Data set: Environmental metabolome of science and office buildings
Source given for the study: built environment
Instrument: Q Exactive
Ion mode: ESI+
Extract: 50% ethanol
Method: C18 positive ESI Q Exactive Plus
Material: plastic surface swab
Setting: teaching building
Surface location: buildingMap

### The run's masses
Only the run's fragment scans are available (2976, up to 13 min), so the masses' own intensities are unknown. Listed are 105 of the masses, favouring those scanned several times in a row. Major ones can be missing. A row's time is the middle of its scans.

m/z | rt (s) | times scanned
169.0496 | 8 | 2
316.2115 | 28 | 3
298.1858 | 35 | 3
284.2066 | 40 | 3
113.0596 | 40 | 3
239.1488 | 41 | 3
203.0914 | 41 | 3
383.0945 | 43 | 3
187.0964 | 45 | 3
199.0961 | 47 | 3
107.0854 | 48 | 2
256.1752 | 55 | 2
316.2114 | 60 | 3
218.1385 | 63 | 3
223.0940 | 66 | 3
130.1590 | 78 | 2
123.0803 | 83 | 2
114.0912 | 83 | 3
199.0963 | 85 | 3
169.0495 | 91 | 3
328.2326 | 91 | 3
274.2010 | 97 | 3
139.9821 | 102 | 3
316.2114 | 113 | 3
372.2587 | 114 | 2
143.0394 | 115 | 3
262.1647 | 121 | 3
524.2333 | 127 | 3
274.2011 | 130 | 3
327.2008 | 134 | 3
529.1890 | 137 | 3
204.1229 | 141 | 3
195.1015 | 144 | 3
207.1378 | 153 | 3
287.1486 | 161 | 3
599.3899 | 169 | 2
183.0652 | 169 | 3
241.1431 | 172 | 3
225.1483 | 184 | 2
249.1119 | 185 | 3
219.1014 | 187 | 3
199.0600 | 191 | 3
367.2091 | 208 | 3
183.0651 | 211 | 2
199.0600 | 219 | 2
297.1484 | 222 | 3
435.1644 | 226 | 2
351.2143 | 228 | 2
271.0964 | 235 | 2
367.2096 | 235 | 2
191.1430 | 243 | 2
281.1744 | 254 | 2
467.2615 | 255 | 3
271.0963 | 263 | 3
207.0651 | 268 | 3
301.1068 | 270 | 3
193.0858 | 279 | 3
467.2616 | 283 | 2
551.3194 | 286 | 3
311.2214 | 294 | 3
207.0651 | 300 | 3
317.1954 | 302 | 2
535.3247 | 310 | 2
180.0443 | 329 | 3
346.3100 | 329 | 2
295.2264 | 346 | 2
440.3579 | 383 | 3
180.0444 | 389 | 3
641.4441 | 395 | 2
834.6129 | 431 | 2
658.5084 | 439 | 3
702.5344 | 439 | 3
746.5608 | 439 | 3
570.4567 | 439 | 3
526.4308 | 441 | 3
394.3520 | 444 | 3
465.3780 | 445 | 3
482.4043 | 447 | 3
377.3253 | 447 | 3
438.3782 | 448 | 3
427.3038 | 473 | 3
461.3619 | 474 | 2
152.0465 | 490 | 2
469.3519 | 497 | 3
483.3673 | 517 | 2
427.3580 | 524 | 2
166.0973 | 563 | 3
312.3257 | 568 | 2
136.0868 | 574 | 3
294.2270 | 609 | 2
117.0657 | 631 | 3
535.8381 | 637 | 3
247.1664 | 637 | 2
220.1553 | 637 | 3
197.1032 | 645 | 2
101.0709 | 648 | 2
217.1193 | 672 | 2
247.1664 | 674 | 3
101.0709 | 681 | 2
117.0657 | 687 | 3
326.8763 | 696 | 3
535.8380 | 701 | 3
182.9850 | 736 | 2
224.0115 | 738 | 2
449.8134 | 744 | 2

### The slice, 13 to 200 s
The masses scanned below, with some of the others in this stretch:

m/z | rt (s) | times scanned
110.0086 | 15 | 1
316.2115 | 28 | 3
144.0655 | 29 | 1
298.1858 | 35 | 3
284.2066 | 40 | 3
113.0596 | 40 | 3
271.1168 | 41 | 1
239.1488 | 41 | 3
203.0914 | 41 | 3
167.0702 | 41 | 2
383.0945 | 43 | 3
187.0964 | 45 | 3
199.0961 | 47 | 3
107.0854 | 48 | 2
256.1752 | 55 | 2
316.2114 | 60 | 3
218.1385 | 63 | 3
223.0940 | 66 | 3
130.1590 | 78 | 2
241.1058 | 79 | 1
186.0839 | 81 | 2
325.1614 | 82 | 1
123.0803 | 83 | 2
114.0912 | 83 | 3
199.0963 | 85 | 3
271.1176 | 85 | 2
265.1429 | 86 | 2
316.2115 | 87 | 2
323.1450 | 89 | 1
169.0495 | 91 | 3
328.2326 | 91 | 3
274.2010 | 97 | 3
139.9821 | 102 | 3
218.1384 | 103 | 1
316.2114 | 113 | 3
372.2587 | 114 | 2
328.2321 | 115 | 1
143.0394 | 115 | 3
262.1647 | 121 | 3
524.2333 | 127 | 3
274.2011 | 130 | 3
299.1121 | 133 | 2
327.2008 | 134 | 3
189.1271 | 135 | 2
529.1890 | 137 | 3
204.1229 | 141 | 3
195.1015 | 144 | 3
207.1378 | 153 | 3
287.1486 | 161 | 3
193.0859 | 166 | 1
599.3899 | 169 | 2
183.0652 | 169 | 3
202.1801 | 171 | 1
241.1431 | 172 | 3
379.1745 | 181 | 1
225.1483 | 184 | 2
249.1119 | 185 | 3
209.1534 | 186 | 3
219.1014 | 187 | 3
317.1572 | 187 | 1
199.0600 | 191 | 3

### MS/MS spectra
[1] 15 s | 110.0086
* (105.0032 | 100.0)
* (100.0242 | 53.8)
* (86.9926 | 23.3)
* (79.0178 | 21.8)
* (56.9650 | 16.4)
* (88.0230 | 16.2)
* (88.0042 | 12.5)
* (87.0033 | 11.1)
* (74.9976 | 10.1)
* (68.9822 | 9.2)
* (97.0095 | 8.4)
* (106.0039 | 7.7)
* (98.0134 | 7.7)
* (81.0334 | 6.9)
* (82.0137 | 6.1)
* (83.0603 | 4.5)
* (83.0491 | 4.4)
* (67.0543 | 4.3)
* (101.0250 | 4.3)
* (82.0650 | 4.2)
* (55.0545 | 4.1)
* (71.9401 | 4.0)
Probably not a sample metabolite as such: magnesium adduct ion, MgC3H4NO2+.

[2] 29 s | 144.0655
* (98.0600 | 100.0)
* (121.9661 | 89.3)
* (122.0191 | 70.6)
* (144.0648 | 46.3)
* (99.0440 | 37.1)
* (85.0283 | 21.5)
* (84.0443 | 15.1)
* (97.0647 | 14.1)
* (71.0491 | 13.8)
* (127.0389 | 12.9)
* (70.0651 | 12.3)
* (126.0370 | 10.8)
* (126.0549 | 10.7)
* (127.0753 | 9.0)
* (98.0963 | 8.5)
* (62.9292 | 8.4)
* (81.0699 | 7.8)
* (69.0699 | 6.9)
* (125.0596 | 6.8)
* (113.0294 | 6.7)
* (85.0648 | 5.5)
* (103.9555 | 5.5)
The ion is C6H10NO3+.
Fragment ions:
- 144.0648 = C6H10NO3+ precursor
- 127.0389 = C6H7O3+
- 126.0549 = C6H8NO2+
- 99.0440 = C5H7O2+
- 98.0600 = C5H8NO+
- 85.0648 = C5H9O+
- 85.0283 = C4H5O2+
- 84.0443 = C4H6NO+
- 71.0491 = C4H7O+
- 70.0651 = C4H8N+
- 69.0699 = C5H9+

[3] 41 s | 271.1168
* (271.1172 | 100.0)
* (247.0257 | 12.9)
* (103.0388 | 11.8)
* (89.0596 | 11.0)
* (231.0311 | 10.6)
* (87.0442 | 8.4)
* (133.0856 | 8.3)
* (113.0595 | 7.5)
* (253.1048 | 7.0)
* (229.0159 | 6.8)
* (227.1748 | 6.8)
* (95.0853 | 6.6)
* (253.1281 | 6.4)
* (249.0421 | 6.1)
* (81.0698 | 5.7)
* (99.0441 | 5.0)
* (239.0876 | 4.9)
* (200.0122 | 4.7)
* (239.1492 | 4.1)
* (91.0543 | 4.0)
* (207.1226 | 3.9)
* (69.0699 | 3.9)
Precursor loses C6H8O6 to 95.0853, C6H12O6 to 91.0543. By mass alone: 133.0856 C6H13O3+, 113.0595 C6H9O2+, 103.0388 C4H7O3+, 99.0441 C5H7O2+, 95.0853 C7H11+, 91.0543 C7H7+, 89.0596 C4H9O2+, 87.0442 C4H7O2+, 81.0698 C6H9+, 69.0699 C5H9+. Possible markers: 133.0856 (polyethylene glycol unit), 91.0543 (benzyl or tropylium), 89.0596 (polyethylene glycol unit).

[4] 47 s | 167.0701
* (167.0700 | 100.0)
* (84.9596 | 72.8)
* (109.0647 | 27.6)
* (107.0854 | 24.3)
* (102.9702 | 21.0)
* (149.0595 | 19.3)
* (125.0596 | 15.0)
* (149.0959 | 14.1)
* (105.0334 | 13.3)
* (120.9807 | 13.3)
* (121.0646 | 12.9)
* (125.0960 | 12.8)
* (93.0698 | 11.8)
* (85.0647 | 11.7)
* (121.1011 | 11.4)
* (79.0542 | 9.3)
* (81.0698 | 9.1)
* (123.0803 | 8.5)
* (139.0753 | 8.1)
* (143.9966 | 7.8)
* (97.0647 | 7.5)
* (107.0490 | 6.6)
The ion is C9H11O3+. Possibly formed in the source.
Fragment ions:
- 167.0700 = C9H11O3+ precursor
- 149.0595 = C9H9O2+
- 139.0753 = C8H11O2+
- 125.0596 = C7H9O2+
- 123.0803 = C8H11O+
- 121.0646 = C8H9O+
- 109.0647 = C7H9O+
- 107.0490 = C7H7O+
- 105.0334 = C7H5O+
- 97.0647 = C6H9O+
- 93.0698 = C7H9+
- 85.0647 = C5H9O+
- 81.0698 = C6H9+
- 79.0542 = C6H7+

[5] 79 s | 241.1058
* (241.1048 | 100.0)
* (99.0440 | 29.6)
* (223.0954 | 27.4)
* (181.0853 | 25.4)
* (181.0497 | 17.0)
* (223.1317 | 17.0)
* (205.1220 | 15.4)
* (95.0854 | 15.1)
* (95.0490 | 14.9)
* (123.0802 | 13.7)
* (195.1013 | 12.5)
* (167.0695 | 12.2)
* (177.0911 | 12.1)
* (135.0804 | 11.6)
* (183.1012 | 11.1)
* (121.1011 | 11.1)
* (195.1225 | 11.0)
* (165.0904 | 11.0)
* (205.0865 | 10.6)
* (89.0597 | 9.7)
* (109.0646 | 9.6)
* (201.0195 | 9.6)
Precursor loses H2O to 223.0954, CH2O2 to 195.1013, C2H4O2 to 181.0853, C6H10O4 to 95.0490. By mass alone: 135.0804 C9H11O+, 123.0802 C8H11O+, 121.1011 C9H13+, 109.0646 C7H9O+, 99.0440 C5H7O2+, 95.0854 C7H11+, 95.0490 C6H7O+, 89.0597 C4H9O2+. Possible markers: 89.0597 (polyethylene glycol unit).

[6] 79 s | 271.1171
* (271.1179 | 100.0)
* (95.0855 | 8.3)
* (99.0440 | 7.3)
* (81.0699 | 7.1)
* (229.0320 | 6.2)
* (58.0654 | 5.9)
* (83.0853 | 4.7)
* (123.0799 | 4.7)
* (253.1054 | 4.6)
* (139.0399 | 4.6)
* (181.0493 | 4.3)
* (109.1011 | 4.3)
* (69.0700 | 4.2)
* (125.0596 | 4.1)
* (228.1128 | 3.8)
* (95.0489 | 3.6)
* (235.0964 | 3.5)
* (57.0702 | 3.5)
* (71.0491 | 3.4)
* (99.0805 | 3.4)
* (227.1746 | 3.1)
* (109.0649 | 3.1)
C13H19O6+; most likely C13H18O6 as [M+H]+. No structure assigned. A better scan would help confirm this.
Fragment ions:
- 271.1179 = C13H19O6+ precursor
- 235.0964 = C13H15O4+
- 181.0493 = C9H9O4+
- 125.0596 = C7H9O2+
- 123.0799 = C8H11O+
- 109.1011 = C8H13+
- 109.0649 = C7H9O+
- 99.0805 = C6H11O+
- 99.0440 = C5H7O2+
- 95.0855 = C7H11+
- 95.0489 = C6H7O+
- 83.0853 = C6H11+
- 81.0699 = C6H9+
- 71.0491 = C4H7O+
- 69.0700 = C5H9+
- 57.0702 = C4H9+

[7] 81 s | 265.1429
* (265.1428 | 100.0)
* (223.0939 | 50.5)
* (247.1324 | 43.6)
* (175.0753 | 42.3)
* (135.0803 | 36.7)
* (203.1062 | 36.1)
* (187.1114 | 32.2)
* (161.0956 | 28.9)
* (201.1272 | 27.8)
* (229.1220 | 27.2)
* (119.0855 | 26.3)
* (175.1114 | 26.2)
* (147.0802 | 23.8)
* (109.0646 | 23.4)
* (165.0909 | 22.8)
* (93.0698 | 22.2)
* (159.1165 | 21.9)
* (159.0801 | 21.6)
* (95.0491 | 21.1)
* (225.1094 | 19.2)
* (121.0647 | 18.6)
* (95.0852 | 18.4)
C15H21O4+; most likely C15H20O4 as [M+H]+. No structure assigned.
Fragment ions:
- 265.1428 = C15H21O4+ precursor
- 247.1324 = C15H19O3+
- 229.1220 = C15H17O2+
- 203.1062 = C13H15O2+
- 201.1272 = C14H17O+
- 187.1114 = C13H15O+
- 175.1114 = C12H15O+
- 175.0753 = C11H11O2+
- 165.0909 = C10H13O2+
- 161.0956 = C11H13O+
- 159.1165 = C12H15+
- 159.0801 = C11H11O+
- 147.0802 = C10H11O+
- 135.0803 = C9H11O+
- 121.0647 = C8H9O+
- 119.0855 = C9H11+
- 109.0646 = C7H9O+
- 95.0852 = C7H11+
- 95.0491 = C6H7O+
- 93.0698 = C7H9+

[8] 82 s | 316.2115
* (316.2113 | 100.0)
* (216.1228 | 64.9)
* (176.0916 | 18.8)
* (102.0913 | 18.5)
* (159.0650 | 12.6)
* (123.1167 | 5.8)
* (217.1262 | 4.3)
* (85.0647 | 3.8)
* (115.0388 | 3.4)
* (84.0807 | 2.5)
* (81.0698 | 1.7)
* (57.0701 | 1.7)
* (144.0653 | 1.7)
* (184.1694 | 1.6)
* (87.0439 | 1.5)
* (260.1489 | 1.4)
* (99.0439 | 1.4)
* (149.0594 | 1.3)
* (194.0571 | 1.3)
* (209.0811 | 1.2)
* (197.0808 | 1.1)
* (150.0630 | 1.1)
[M+H]+ of C16H29NO5; best candidate, uncertain: COC(=O)CCC(=O)OCCN1C(C)(C)CC(O)CC1(C)C.
Fragment ions:
- 316.2113 = C16H30NO5+ precursor
- 216.1228 = C10H18NO4+
- 176.0916 = C7H14NO4+
- 159.0650 = C7H11O4+
- 123.1167 = C9H15+
- 115.0388 = C5H7O3+
- 102.0913 = C5H12NO+
- 85.0647 = C5H9O+
Ranked candidates for C16H29NO5 [M+H]+:
- COC(=O)CCC(=O)OCCN1C(C)(C)CC(O)CC1(C)C 0.65
- C=C(CC(=O)OC)OOCCN1C(C)(C)CC(O)CC1(C)C 0.06
- COC(=O)CCC(=O)OCCN1C(C)(C)CCC(O)C1(C)C 0.03
- other 0.26

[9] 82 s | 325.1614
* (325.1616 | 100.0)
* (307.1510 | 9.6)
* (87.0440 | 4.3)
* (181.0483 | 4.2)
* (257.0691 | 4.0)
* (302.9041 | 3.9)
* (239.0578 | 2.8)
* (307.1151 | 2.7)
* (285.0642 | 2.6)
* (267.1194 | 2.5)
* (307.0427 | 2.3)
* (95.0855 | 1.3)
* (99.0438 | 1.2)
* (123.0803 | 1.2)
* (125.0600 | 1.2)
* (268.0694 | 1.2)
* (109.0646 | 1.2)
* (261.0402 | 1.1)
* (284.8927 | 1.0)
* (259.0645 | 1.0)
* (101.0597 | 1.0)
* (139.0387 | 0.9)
Ion formula probably C15H26NaO6+.

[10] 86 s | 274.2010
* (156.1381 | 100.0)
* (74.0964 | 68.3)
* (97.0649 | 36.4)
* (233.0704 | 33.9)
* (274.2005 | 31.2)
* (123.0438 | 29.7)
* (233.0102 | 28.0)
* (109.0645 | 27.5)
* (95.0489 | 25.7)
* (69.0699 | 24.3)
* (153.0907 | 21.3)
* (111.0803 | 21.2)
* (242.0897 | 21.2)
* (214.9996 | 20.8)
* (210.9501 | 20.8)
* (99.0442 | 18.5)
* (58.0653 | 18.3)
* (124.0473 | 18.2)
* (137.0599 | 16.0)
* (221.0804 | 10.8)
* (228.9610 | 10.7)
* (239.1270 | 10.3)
Ion formula probably C14H28NO4+.
Fragment ions:
- 274.2005 = C14H28NO4+ precursor
- 156.1381 = C9H18NO+
- 137.0599 = C8H9O2+
- 123.0438 = C7H7O2+
- 111.0803 = C7H11O+
- 109.0645 = C7H9O+
- 99.0442 = C5H7O2+
- 97.0649 = C6H9O+
- 95.0489 = C6H7O+
- 69.0699 = C5H9+

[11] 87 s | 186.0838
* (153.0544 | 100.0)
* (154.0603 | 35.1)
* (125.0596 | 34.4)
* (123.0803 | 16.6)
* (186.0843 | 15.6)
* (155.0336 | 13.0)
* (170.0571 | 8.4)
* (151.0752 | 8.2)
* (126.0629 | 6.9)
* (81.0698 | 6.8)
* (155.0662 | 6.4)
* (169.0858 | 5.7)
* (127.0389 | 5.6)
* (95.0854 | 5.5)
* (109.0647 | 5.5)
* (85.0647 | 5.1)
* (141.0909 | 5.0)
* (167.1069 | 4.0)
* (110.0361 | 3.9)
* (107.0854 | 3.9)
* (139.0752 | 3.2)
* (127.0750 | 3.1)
C9H13O4+; most likely C9H12O4 as [M+H]+. No structure assigned. What was isolated is the M+1 isotope of that ion.

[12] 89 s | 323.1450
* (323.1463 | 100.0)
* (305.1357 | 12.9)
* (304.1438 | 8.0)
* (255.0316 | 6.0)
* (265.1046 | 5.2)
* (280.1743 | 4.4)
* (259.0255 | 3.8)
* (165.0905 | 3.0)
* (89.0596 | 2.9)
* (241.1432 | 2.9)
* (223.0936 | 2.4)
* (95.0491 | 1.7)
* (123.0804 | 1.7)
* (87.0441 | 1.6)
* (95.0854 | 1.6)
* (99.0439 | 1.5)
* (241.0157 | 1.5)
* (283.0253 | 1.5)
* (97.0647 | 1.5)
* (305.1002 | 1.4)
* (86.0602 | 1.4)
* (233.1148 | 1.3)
C15H24NaO6+; most likely C15H24O6 as [M+Na]+. No structure assigned.
Fragment ions:
- 323.1463 = C15H24NaO6+ precursor
- 305.1357 = C15H22NaO5+
- 265.1046 = C12H18NaO5+
- 241.1432 = C13H21O4+
- 233.1148 = C12H18NaO3+
- 223.0936 = C10H16NaO4+
- 165.0905 = C10H13O2+
- 123.0804 = C8H11O+
- 99.0439 = C5H7O2+
- 97.0647 = C6H9O+
- 95.0854 = C7H11+
- 95.0491 = C6H7O+
- 89.0596 = C4H9O2+
- 87.0441 = C4H7O2+

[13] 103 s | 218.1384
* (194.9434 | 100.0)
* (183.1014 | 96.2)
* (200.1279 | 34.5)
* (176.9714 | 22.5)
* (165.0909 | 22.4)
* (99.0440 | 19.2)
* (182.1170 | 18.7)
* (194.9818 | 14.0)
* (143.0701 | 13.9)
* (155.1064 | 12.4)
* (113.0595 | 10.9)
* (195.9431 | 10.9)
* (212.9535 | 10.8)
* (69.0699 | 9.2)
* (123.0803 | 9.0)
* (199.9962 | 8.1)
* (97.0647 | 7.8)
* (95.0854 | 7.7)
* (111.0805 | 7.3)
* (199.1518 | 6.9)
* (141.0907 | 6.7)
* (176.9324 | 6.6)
The ion is C10H20NO4+.
Fragment ions:
- 200.1279 = C10H18NO3+
- 183.1014 = C10H15O3+
- 182.1170 = C10H16NO2+
- 165.0909 = C10H13O2+
- 155.1064 = C9H15O2+
- 143.0701 = C7H11O3+
- 141.0907 = C8H13O2+
- 123.0803 = C8H11O+
- 113.0595 = C6H9O2+
- 111.0805 = C7H11O+
- 99.0440 = C5H7O2+
- 97.0647 = C6H9O+
- 95.0854 = C7H11+
- 69.0699 = C5H9+

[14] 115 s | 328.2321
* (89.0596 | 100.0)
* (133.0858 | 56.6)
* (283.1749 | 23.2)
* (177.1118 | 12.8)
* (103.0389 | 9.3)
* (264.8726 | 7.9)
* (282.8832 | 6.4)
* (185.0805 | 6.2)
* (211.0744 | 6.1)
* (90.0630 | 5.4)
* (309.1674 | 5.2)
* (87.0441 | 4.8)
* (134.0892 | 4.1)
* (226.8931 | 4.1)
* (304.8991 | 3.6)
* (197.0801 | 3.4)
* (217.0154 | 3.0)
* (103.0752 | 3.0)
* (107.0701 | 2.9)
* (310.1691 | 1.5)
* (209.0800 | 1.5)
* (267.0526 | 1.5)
C14H34NO7+; most likely C14H30O7 as [M+NH4]+. No structure assigned. Likely class: Organooxygen compounds.
Fragment ions:
- 283.1749 = C12H27O7+
- 177.1118 = C8H17O4+
- 133.0858 = C6H13O3+
- 103.0389 = C4H7O3+
- 89.0596 = C4H9O2+
- 87.0441 = C4H7O2+
Ranked candidates for C14H30O7 [M+NH4]+:
- CCOCCOCCOCCOCCOCCOCCO 0.48
- CCC(O)COCCOCCOCCOCCOCCO 0.03
- other 0.49

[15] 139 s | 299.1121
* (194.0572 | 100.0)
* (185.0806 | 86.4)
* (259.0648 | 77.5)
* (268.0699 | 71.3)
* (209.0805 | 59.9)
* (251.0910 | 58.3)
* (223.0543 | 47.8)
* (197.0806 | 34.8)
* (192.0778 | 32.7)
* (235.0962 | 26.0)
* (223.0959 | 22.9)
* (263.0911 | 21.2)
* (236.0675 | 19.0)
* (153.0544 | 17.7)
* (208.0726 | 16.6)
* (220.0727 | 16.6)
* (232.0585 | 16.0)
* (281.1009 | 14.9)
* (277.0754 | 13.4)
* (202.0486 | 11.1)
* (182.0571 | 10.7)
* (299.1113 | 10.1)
The ion is C14H19O7+.
Fragment ions:
- 299.1113 = C14H19O7+ precursor
- 281.1009 = C14H17O6+
- 263.0911 = C14H15O5+
- 251.0910 = C13H15O5+
- 236.0675 = C12H12O5+•
- 235.0962 = C13H15O4+
- 232.0585 = C9H12O7+•
- 223.0959 = C12H15O4+
- 220.0727 = C12H12O4+•
- 209.0805 = C11H13O4+
- 208.0726 = C11H12O4+•
- 197.0806 = C10H13O4+
- 194.0572 = C10H10O4+•
- 192.0778 = C11H12O3+•
- 185.0806 = C9H13O4+
- 182.0571 = C9H10O4+•
- 153.0544 = C8H9O3+

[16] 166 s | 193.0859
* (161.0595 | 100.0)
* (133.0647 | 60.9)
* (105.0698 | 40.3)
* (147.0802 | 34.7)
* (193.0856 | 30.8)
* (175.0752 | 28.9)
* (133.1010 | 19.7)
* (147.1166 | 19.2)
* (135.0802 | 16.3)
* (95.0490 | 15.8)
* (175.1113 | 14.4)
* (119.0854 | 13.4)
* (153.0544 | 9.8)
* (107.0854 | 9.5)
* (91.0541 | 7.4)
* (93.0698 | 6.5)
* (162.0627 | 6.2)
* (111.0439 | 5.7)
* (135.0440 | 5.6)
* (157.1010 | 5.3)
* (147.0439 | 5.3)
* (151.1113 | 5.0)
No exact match. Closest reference: Vanylglycol, COc1cc(C(O)CO)ccc1O ([M+H-H2O]+ 167.0703), shifted by +26.0157 (+C2H2). That gives C11H13O3+. The formula is firmer than the structure.
Fragment ions:
- 193.0856 = C11H13O3+ precursor
- 175.0752 = C11H11O2+
- 161.0595 = C10H9O2+
- 153.0544 = C8H9O3+
- 147.0802 = C10H11O+
- 135.0802 = C9H11O+
- 135.0440 = C8H7O2+
- 133.0647 = C9H9O+
- 119.0854 = C9H11+
- 111.0439 = C6H7O2+
- 107.0854 = C8H11+
- 105.0698 = C8H9+
- 95.0490 = C6H7O+
- 93.0698 = C7H9+
- 91.0541 = C7H7+

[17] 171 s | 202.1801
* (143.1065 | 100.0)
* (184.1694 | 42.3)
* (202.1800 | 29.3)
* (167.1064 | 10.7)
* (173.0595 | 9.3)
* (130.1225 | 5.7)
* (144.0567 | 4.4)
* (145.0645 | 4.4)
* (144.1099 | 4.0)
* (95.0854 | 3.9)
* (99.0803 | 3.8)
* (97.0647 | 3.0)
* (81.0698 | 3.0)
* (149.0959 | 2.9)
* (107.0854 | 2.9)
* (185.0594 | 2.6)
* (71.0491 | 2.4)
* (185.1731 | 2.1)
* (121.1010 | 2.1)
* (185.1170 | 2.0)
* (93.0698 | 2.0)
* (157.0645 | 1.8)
The ion is C11H24NO2+.
Fragment ions:
- 202.1800 = C11H24NO2+ precursor
- 184.1694 = C11H22NO+
- 143.1065 = C8H15O2+
- 130.1225 = C7H16NO+

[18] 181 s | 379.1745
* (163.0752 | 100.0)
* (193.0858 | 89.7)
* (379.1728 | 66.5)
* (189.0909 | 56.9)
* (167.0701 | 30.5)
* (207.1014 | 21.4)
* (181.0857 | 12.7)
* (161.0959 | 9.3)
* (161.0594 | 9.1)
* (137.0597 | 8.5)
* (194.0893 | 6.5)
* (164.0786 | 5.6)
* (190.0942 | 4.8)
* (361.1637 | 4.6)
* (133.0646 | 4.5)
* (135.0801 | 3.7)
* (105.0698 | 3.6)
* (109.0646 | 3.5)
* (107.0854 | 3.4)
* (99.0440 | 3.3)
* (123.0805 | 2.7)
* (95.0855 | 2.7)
Ion formula probably C20H27O7+. This ion alone may not settle the call.
Fragment ions:
- 379.1728 = C20H27O7+ precursor
- 361.1637 = C20H25O6+
- 207.1014 = C12H15O3+
- 193.0858 = C11H13O3+
- 189.0909 = C12H13O2+
- 181.0857 = C10H13O3+
- 167.0701 = C9H11O3+
- 163.0752 = C10H11O2+
- 161.0959 = C11H13O+
- 161.0594 = C10H9O2+
- 137.0597 = C8H9O2+
- 133.0646 = C9H9O+

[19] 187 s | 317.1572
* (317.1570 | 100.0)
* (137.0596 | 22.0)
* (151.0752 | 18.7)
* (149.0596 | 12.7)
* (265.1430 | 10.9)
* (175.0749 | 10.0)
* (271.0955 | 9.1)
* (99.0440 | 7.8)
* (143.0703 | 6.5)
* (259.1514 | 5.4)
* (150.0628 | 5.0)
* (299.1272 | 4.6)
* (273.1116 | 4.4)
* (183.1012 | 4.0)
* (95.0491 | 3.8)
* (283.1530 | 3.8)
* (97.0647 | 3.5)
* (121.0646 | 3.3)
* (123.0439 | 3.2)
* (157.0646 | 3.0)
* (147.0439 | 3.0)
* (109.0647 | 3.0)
Ion formula probably C13H26NaO7+. This ion alone may not settle the call.
Fragment ions:
- 317.1570 = C13H26NaO7+ precursor
- 259.1514 = C11H24NaO5+
- 183.1012 = C10H15O3+
- 175.0749 = C11H11O2+
- 157.0646 = C11H9O+
- 151.0752 = C9H11O2+
- 149.0596 = C9H9O2+
- 147.0439 = C9H7O2+
- 143.0703 = C7H11O3+
- 137.0596 = C8H9O2+
- 123.0439 = C7H7O2+
- 121.0646 = C8H9O+
- 109.0647 = C7H9O+
- 99.0440 = C5H7O2+
- 97.0647 = C6H9O+
- 95.0491 = C6H7O+

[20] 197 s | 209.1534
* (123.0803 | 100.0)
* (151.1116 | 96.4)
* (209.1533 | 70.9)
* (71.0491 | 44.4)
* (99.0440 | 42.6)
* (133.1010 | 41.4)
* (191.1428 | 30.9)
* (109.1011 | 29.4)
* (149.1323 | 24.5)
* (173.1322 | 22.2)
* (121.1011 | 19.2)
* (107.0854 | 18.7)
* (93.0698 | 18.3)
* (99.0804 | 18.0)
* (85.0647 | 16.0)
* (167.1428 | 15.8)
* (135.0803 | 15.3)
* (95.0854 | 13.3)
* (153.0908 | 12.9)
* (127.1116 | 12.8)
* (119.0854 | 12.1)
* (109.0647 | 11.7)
The ion is C13H21O2+.
Fragment ions:
- 209.1533 = C13H21O2+ precursor
- 191.1428 = C13H19O+
- 173.1322 = C13H17+
- 167.1428 = C11H19O+
- 153.0908 = C9H13O2+
- 151.1116 = C10H15O+
- 149.1323 = C11H17+
- 135.0803 = C9H11O+
- 133.1010 = C10H13+
- 127.1116 = C8H15O+
- 123.0803 = C8H11O+
- 121.1011 = C9H13+
- 119.0854 = C9H11+
- 109.1011 = C8H13+
- 109.0647 = C7H9O+
- 107.0854 = C8H11+
- 99.0804 = C6H11O+
- 99.0440 = C5H7O2+
- 95.0854 = C7H11+
- 93.0698 = C7H9+
- 85.0647 = C5H9O+
- 71.0491 = C4H7O+

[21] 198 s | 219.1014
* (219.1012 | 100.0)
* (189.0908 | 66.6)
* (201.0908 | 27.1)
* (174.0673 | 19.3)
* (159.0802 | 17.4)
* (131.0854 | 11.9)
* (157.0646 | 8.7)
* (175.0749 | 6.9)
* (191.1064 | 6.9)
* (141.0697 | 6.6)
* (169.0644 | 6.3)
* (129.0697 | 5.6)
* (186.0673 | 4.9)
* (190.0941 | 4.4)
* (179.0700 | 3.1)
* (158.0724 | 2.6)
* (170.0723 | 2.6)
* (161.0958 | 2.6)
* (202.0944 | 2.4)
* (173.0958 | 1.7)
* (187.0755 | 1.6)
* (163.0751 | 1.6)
The ion is C13H15O3+.
Fragment ions:
- 219.1012 = C13H15O3+ precursor
- 201.0908 = C13H13O2+
- 191.1064 = C12H15O2+
- 189.0908 = C12H13O2+
- 179.0700 = C10H11O3+
- 175.0749 = C11H11O2+
- 174.0673 = C11H10O2+•
- 169.0644 = C12H9O+
- 159.0802 = C11H11O+
- 157.0646 = C11H9O+
- 141.0697 = C11H9+
- 131.0854 = C10H11+
- 129.0697 = C10H9+

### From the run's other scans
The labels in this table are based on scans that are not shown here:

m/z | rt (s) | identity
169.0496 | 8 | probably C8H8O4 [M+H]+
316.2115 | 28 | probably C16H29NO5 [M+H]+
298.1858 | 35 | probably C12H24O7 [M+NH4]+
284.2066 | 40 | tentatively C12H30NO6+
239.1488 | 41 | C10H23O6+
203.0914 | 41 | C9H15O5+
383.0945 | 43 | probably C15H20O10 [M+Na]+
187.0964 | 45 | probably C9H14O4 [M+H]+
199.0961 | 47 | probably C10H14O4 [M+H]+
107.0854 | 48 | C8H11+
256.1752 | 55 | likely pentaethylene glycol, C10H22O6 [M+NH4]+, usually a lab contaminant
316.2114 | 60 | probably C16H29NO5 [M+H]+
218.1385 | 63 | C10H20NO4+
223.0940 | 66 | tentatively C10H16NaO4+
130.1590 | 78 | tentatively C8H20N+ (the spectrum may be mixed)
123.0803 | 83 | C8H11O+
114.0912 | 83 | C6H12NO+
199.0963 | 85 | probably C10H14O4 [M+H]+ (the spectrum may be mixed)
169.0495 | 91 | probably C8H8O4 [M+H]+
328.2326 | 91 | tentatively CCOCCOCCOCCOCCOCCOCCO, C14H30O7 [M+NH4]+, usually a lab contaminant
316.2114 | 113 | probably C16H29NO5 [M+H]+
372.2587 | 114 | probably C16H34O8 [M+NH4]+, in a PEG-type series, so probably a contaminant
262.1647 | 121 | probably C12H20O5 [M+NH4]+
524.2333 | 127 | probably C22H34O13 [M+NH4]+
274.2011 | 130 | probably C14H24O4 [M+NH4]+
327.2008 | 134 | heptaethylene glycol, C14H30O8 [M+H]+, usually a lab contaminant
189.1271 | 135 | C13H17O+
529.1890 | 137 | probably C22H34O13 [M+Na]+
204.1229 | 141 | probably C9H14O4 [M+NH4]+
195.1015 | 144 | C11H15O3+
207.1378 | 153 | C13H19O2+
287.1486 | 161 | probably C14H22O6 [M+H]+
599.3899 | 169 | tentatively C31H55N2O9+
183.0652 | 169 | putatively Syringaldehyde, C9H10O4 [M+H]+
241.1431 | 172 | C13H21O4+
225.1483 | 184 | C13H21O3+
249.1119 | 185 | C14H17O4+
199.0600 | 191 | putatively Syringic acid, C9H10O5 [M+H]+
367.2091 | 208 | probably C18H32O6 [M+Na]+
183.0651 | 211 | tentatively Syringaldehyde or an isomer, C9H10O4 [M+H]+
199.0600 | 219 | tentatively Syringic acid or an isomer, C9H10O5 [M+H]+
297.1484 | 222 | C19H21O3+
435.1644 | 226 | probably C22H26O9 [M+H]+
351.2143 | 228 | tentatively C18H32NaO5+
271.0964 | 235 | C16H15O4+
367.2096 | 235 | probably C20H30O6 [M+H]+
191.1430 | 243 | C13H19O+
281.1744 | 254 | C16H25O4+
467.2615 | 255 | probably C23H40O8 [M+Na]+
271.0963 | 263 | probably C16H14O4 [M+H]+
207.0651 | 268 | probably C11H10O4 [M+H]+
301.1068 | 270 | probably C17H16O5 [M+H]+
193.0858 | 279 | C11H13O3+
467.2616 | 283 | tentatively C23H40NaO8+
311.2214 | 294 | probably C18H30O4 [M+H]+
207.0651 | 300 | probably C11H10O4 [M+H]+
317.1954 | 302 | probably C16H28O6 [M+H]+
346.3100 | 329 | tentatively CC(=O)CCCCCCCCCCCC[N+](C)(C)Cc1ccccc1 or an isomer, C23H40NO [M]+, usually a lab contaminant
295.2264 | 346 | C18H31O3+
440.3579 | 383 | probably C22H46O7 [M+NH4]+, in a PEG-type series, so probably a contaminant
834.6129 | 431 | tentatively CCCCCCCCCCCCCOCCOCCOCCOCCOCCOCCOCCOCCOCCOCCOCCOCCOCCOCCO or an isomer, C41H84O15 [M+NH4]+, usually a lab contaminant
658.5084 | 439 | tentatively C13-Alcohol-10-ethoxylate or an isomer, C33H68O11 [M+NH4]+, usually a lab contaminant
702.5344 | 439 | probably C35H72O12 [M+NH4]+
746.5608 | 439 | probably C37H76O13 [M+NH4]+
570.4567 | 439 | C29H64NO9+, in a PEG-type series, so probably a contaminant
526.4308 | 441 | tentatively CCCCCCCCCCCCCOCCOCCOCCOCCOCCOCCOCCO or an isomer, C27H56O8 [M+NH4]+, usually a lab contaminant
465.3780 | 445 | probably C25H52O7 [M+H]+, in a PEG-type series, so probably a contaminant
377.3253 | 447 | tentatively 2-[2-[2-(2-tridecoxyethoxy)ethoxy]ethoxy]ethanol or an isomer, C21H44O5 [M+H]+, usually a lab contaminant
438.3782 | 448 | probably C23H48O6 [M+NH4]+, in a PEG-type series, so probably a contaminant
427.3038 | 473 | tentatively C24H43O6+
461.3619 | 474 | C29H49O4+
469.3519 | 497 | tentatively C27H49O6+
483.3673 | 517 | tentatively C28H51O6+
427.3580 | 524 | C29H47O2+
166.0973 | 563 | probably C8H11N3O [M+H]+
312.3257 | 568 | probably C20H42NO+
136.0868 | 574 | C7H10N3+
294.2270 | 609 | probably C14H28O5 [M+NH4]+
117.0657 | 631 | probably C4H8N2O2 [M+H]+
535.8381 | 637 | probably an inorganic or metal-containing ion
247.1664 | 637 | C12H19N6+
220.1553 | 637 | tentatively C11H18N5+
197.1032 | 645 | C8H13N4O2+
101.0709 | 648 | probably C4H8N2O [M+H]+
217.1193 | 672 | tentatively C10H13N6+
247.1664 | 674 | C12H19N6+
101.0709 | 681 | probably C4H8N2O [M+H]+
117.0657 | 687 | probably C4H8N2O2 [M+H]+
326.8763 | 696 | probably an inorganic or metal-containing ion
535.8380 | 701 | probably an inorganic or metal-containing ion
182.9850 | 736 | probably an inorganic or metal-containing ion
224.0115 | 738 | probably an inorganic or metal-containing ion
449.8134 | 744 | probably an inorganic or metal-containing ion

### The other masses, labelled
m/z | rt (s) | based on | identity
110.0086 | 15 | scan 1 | probably a magnesium adduct ion
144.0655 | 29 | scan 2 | C6H10NO3+
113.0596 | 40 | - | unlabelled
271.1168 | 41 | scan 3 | unlabelled
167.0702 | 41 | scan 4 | C9H11O3+
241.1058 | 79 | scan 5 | unlabelled
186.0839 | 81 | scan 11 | perhaps an isotope peak of C9H13O4+
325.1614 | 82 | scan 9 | tentatively C15H26NaO6+
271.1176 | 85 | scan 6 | probably C13H18O6 [M+H]+
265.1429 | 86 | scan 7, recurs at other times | probably C15H20O4 [M+H]+ (perhaps background, or a peak's tail)
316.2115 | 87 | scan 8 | tentatively COC(=O)CCC(=O)OCCN1C(C)(C)CC(O)CC1(C)C, C16H29NO5 [M+H]+, usually a lab contaminant
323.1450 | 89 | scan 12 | probably C15H24O6 [M+Na]+
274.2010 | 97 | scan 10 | tentatively C14H28NO4+
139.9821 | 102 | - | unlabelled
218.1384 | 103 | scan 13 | C10H20NO4+
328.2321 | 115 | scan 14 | probably C14H30O7 [M+NH4]+, in a PEG-type series, so probably a contaminant
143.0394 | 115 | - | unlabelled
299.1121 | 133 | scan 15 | C14H19O7+
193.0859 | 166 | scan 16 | C11H13O3+
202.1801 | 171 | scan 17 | C11H24NO2+
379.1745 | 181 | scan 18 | tentatively C20H27O7+
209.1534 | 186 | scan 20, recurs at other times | C13H21O2+ (perhaps background, or a peak's tail)
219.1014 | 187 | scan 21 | C13H15O3+
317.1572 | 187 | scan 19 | tentatively C13H26NaO7+
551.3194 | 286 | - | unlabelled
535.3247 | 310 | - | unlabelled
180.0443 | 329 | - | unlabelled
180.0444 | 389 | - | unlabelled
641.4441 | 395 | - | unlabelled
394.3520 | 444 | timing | probably [M+NH4]+ of the molecule that gives 377.3253 (C21H44O5), usually a lab contaminant
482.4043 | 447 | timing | probably [M+NH4]+ of the molecule that gives 465.3780 (C25H52O7), in a PEG-type series, so probably a contaminant
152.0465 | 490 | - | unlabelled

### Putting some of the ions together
- At 445 s, 2 masses probably come from one molecule, C25H52O7, in a PEG-type series, so probably a contaminant: 465.3780 [M+H]+ and 482.4043 [M+NH4]+.
- At 447 s, 2 masses probably come from one molecule, tentatively 2-[2-[2-(2-tridecoxyethoxy)ethoxy]ethoxy]ethanol or an isomer (C21H44O5), usually a lab contaminant: 377.3253 [M+H]+ and 394.3520 [M+NH4]+.